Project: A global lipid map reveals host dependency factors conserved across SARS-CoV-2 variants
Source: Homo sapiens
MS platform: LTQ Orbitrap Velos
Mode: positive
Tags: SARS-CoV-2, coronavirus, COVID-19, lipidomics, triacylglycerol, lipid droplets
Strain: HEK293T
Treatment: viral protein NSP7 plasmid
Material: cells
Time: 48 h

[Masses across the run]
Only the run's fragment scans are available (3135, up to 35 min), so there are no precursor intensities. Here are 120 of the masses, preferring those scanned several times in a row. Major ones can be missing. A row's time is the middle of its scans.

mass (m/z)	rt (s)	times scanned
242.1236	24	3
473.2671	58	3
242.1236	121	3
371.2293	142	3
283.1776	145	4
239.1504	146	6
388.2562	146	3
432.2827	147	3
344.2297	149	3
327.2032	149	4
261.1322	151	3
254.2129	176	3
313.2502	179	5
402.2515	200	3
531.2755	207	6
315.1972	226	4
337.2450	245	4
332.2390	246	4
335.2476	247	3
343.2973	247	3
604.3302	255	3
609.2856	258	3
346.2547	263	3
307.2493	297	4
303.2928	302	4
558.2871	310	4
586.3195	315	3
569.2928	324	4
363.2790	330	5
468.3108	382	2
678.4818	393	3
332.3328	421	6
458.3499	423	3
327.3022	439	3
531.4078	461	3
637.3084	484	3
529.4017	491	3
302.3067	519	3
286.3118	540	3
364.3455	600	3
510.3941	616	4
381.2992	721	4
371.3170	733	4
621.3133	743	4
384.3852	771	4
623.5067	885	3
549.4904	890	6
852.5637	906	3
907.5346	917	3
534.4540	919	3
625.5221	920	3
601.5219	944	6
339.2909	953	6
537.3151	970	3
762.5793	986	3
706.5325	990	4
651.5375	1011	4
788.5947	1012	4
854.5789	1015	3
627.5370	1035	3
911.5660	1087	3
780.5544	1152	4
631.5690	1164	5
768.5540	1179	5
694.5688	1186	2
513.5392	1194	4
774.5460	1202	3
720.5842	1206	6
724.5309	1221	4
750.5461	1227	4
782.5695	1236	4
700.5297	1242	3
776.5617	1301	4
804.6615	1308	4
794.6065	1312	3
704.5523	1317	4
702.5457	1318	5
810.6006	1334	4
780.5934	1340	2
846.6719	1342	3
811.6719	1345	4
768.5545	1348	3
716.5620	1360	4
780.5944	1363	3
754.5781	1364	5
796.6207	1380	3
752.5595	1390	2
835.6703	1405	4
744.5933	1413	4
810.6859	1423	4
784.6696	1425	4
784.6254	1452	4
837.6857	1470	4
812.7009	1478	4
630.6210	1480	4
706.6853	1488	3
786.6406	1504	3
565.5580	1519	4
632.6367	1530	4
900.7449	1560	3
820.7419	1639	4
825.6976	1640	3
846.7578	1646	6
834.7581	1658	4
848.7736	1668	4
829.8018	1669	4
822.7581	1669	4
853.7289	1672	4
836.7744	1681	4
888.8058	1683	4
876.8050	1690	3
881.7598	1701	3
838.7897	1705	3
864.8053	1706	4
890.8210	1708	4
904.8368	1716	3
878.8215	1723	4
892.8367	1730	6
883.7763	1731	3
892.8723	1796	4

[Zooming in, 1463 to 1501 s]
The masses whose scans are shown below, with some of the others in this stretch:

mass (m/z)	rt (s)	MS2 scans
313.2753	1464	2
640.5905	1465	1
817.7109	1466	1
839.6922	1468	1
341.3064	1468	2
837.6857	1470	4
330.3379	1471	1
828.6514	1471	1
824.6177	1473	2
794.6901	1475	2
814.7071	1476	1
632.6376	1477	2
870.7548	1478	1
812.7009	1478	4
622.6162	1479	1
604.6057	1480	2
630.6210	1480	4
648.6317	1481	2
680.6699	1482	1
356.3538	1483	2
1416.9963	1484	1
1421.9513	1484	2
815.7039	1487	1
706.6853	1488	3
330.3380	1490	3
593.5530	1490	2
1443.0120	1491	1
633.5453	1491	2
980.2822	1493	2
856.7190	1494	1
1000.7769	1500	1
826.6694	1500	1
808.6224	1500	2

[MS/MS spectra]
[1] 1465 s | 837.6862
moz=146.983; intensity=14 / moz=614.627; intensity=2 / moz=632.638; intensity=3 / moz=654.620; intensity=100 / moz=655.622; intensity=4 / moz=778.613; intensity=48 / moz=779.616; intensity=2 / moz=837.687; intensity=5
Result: Probably SM 42:1;O2, C47H95N2O6P, as [M+Na]+. Confidence 0.83.
Peaks: 146.983 C2H5NaO4P+ | 778.613 C44H86NNaO6P+ loss of C3H9N | 837.687 C47H95N2NaO6P+ precursor

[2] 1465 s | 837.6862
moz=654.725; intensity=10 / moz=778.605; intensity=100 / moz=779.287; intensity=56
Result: Best ion formula, uncertain: C47H95N2NaO6P+.

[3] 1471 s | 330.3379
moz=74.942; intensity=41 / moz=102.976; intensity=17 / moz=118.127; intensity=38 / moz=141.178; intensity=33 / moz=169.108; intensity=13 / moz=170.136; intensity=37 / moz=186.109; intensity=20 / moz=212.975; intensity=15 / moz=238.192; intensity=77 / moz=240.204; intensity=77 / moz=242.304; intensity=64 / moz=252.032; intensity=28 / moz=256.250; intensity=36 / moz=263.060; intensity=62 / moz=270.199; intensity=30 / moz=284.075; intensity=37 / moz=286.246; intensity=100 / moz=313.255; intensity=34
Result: Best ion formula, uncertain: C20H44NO2+. Much of the strong signal is not assigned to this ion.

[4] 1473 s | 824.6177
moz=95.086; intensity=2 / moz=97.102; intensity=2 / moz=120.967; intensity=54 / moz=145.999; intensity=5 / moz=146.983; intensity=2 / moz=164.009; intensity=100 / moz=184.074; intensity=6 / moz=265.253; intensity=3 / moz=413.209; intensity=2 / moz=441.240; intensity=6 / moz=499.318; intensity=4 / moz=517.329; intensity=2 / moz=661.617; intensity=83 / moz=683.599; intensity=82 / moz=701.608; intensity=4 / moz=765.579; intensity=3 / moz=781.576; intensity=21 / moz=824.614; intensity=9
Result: The ion is C45H88NNaO8P+. Confidence 0.97. Class: Glycerophospholipids.
Peaks: 145.999 C2H6NNaO3P+ | 164.009 C2H8NNaO4P+ | 441.240 C21H39NaO6P+ | 661.617 C43H81O4+ loss of C2H7NNaO4P | 683.599 C43H80NaO4+ loss of C2H8NO4P | 781.576 C43H83NaO8P+ loss of C2H5N | 824.614 C45H88NNaO8P+ precursor

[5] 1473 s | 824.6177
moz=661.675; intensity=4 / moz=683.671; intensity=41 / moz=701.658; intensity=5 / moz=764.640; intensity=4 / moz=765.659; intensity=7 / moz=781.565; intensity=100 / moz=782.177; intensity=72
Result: Best ion formula, uncertain: C45H88NNaO8P+. Much of the strong signal is not assigned to this ion.

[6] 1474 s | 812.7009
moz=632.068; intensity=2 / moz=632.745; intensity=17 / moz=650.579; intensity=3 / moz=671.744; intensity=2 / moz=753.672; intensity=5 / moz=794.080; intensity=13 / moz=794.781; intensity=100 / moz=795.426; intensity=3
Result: Best ion formula, uncertain: C48H94NO8+. This scan alone may not settle the call. Much of the strong signal is not assigned to this ion.

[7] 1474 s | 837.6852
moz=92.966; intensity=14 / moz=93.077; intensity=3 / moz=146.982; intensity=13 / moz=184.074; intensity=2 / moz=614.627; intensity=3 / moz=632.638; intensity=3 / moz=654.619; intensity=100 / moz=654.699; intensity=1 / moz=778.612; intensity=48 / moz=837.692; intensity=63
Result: Probably SM 42:1;O2, C47H95N2O6P, as [M+Na]+. Confidence 0.82.
Peaks: 146.982 C2H5NaO4P+ | 654.619 C42H81NNaO2+ loss of C5H14NO4P | 778.612 C44H86NNaO6P+ loss of C3H9N | 837.692 C47H95N2NaO6P+ precursor

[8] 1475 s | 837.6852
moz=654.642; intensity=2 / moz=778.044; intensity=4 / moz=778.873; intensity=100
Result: The ion is C47H95N2NaO6P+. This scan alone may not settle the call.

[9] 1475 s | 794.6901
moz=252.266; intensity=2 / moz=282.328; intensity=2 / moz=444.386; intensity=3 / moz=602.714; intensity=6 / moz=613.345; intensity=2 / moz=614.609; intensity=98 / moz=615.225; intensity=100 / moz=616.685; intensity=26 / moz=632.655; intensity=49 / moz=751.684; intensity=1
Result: The ion is C48H92NO7+. This scan alone may not settle the call.

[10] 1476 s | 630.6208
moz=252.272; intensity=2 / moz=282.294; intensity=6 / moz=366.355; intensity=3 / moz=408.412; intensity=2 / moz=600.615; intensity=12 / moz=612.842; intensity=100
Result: The ion is C42H80NO2+. This scan alone may not settle the call. Much of the strong signal is not assigned to this ion.

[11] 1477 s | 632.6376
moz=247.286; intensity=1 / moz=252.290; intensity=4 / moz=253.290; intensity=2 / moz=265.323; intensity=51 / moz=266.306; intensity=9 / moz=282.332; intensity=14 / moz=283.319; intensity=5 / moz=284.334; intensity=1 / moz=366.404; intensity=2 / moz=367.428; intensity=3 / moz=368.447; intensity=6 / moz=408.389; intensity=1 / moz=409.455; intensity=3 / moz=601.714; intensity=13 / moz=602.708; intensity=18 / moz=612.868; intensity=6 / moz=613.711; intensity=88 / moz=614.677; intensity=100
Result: The ion is C42H82NO2+. This scan alone may not settle the call. Much of the strong signal is not assigned to this ion.

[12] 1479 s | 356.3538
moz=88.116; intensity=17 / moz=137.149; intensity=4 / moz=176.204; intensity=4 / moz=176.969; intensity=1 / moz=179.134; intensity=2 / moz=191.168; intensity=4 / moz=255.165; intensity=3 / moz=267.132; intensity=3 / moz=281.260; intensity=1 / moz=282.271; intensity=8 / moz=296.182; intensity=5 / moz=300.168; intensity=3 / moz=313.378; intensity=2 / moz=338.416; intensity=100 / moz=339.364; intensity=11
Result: The ion is C22H46NO2+. Much of the strong signal is not assigned to this ion.

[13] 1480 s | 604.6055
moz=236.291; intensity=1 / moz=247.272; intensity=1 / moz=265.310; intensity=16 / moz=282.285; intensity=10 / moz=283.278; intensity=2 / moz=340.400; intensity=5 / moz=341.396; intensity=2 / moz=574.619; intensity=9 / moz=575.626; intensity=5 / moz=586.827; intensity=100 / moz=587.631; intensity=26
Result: The ion is C40H78NO2+. This scan alone may not settle the call. Much of the strong signal is not assigned to this ion.

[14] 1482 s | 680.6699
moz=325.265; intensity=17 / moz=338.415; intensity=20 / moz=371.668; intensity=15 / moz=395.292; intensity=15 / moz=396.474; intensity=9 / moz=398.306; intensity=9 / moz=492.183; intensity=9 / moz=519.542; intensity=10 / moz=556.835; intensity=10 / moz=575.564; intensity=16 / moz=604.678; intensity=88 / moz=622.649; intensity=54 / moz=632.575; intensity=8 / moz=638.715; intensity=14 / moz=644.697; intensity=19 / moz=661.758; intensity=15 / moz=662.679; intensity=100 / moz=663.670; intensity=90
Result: Reads as inorganic or metal-containing ion. Confidence 0.65.

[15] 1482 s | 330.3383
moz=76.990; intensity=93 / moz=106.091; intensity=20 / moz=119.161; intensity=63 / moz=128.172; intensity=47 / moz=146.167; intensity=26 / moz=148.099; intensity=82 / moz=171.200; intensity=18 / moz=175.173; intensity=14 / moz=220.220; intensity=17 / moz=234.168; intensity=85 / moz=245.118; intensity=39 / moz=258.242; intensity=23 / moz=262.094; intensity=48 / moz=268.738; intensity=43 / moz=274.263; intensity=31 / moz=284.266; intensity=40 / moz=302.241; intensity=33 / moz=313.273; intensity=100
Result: Best ion formula, uncertain: C20H44NO2+. Much of the strong signal is not assigned to this ion.

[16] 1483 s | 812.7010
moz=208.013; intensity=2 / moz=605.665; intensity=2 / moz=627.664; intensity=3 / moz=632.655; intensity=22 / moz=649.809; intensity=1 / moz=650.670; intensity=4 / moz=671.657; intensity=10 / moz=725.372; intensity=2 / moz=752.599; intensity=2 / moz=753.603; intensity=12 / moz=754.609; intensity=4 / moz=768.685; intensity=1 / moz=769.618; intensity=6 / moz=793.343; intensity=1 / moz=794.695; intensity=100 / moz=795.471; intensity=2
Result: Best ion formula, uncertain: C48H94NO8+.

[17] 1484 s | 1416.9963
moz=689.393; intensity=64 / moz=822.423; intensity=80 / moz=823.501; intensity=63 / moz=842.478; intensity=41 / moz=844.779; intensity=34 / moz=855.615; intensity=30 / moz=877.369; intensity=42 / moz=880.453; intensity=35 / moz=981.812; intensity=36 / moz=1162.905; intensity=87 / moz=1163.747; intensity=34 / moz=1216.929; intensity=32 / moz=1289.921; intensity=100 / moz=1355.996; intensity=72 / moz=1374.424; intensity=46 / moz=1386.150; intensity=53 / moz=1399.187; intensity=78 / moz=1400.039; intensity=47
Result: Best ion formula, uncertain: C77H144NO17P2+.

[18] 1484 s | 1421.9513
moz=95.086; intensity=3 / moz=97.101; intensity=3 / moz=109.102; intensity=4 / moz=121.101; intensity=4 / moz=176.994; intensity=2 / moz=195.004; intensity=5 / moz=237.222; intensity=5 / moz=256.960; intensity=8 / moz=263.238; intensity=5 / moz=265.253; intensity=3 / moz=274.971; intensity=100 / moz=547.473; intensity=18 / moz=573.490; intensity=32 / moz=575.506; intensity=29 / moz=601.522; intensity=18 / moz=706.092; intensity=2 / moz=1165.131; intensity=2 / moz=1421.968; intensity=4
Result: A weak lead: CL 68:5, C77H140O17P2, [M+Na]+. Another ion of the same compound would help confirm this. Confidence 0.61.
Peaks: 121.101 C9H13+ | 195.004 C3H9NaO6P+ | 237.222 C16H29O+ | 256.960 C3H8NaO8P2+ | 263.238 C18H31O+ | 274.971 C3H10NaO9P2+ | 1421.968 C77H140NaO17P2+ precursor

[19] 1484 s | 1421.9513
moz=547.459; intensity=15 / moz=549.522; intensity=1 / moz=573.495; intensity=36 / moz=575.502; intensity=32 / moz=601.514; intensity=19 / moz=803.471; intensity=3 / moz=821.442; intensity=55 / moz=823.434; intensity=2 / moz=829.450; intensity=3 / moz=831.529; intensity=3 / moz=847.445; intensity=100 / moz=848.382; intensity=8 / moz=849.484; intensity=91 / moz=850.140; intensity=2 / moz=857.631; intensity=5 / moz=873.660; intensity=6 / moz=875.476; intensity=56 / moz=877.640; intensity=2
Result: Best ion formula, uncertain: C77H140NaO17P2+. Another ion of the same compound would help confirm this. Much of the strong signal is not assigned to this ion.

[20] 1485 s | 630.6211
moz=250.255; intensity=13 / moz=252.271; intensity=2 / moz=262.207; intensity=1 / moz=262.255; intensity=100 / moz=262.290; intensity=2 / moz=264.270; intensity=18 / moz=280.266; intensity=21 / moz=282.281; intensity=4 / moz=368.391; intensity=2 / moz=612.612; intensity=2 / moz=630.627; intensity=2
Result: A weak lead: Cer 42:2;O2, C42H81NO3, [M+H-H2O]+. Confidence 0.65.
Peaks: 250.255 C17H32N+ | 262.255 C18H32N+ | 264.270 C18H34N+ | 280.266 C18H34NO+ | 282.281 C18H36NO+ | 630.627 C42H80NO2+ precursor

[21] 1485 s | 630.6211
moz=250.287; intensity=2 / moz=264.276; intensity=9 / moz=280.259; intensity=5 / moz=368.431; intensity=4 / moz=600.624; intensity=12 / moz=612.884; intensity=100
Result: The ion is C42H80NO2+. This scan alone may not settle the call. Much of the strong signal is not assigned to this ion.

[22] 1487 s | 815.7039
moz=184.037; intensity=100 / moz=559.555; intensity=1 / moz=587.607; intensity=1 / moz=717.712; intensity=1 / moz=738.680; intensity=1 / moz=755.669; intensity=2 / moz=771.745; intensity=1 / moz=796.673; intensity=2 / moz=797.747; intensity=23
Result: Probably SM 42:1;O2, C47H95N2O6P, as [M+H]+. This scan alone may not settle the call. Confidence 0.76.
Peaks: 184.037 C4H11NO5P+

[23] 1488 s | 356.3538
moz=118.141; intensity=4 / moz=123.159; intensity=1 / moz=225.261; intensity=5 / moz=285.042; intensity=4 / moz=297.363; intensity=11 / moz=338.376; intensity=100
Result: The ion is C22H46NO2+. Much of the strong signal is not assigned to this ion.

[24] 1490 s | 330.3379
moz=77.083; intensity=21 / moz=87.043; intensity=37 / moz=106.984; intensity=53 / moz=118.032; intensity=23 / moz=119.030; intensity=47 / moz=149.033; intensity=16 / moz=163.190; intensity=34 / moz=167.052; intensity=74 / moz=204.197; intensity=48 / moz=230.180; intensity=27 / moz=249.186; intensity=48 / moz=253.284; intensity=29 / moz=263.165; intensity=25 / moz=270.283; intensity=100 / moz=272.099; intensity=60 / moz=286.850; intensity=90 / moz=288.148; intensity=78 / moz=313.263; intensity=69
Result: Best ion formula, uncertain: C20H44NO2+. Much of the strong signal is not assigned to this ion.

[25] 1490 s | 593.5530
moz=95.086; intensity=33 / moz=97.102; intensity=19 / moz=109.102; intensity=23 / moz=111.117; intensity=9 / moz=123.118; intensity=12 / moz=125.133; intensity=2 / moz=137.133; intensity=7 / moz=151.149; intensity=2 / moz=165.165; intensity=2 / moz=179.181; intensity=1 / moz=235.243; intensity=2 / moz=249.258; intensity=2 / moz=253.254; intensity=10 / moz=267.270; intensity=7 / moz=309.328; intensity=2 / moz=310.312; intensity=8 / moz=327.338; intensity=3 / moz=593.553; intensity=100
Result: Best ion formula, uncertain: C38H73O4+.
Peaks: 95.086 C7H11+ | 97.102 C7H13+ | 109.102 C8H13+ | 111.117 C8H15+ | 123.118 C9H15+ | 125.133 C9H17+ | 137.133 C10H17+ | 151.149 C11H19+ | 165.165 C12H21+ | 179.181 C13H23+ | 235.243 C17H31+ | 249.258 C18H33+ | 253.254 C17H33O+ | 267.270 C18H35O+ | 593.553 C38H73O4+ precursor

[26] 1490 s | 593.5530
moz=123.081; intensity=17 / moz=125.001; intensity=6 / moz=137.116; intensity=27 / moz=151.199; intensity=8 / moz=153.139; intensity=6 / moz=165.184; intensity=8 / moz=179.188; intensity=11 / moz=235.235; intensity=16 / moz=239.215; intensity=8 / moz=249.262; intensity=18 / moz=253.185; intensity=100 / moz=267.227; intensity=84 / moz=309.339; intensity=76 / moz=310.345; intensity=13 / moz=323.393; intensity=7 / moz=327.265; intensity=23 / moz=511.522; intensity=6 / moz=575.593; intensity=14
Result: Small ions: 153.139 C9H17N2+, 123.081 C8H11O+.

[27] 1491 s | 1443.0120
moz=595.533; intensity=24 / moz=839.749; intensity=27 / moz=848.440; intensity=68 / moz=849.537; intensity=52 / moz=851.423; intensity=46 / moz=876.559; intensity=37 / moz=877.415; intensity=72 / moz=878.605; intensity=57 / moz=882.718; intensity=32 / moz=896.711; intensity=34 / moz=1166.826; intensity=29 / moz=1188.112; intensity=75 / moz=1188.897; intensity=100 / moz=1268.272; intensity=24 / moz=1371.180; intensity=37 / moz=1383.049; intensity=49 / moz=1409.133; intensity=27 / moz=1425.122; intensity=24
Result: Best ion formula, uncertain: C79H146NO17P2+. Much of the strong signal is not assigned to this ion.

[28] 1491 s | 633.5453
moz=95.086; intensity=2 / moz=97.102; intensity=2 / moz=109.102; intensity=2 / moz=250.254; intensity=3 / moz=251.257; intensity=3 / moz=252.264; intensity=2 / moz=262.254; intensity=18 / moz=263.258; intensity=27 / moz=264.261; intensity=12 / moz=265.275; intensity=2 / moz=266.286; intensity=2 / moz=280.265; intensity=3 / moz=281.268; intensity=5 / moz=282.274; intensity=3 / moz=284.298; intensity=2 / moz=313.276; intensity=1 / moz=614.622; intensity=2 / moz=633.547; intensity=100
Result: Small ions: 109.102 C8H13+, 97.102 C7H13+, 95.086 C7H11+.

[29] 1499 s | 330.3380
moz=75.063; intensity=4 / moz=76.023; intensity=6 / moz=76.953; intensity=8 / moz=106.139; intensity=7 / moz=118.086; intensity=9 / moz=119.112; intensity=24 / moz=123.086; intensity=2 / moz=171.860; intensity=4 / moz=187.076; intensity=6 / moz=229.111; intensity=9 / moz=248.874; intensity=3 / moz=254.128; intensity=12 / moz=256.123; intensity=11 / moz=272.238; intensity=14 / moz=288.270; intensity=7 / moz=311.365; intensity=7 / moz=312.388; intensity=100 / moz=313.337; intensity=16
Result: The ion is C20H44NO2+. Much of the strong signal is not assigned to this ion.

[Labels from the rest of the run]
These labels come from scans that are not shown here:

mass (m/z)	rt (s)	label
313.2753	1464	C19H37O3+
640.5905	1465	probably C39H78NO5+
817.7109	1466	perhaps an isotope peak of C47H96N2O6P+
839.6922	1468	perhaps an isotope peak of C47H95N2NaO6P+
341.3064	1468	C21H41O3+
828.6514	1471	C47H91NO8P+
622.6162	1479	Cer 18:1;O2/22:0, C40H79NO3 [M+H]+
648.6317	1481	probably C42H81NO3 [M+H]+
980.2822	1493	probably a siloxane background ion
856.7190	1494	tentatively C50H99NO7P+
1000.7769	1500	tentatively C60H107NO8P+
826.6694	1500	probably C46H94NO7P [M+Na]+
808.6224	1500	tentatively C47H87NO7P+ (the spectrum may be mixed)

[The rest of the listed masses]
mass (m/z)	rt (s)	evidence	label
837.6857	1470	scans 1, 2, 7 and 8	likely SM 42:1;O2, C47H95N2O6P [M+Na]+
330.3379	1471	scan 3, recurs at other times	tentatively C20H44NO2+ (the spectrum may be mixed) (perhaps background, or a peak's tail)
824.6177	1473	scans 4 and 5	C45H88NNaO8P+
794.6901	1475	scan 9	probably C48H92NO7+
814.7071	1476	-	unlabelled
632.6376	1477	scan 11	probably C42H82NO2+ (the spectrum may be mixed)
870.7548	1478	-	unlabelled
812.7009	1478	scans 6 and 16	tentatively C48H94NO8+ (the spectrum may be mixed)
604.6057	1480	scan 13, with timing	probably [M+H-H2O]+ of the molecule that gives 622.6162 (Cer 18:1;O2/22:0)
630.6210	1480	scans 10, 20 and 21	tentatively Cer 42:2;O2, C42H81NO3 [M+H-H2O]+
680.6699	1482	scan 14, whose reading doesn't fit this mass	unlabelled
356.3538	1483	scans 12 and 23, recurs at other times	probably C22H46NO2+ (the spectrum may be mixed) (perhaps background, or a peak's tail)
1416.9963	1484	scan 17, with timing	probably [M+NH4]+ of the molecule that gives 1421.9513 (tentatively CL 68:5)
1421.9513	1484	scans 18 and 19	tentatively CL 68:5, C77H140O17P2 [M+Na]+
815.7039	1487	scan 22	likely SM 42:1;O2, C47H95N2O6P [M+H]+
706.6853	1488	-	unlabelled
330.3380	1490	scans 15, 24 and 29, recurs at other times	tentatively C20H44NO2+ (the spectrum may be mixed) (perhaps background, or a peak's tail)
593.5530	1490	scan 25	tentatively C38H73O4+
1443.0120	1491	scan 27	tentatively C79H146NO17P2+ (the spectrum may be mixed)
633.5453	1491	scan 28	unlabelled

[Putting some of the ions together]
- At 1479 s, 2 masses probably come from one molecule, Cer 18:1;O2/22:0 (C40H79NO3): 622.6162 [M+H]+ and 604.6057 [M+H-H2O]+.
- At 1484 s, 2 masses probably come from one molecule, tentatively CL 68:5 (C77H140O17P2): 1421.9513 [M+Na]+ and 1416.9963 [M+NH4]+.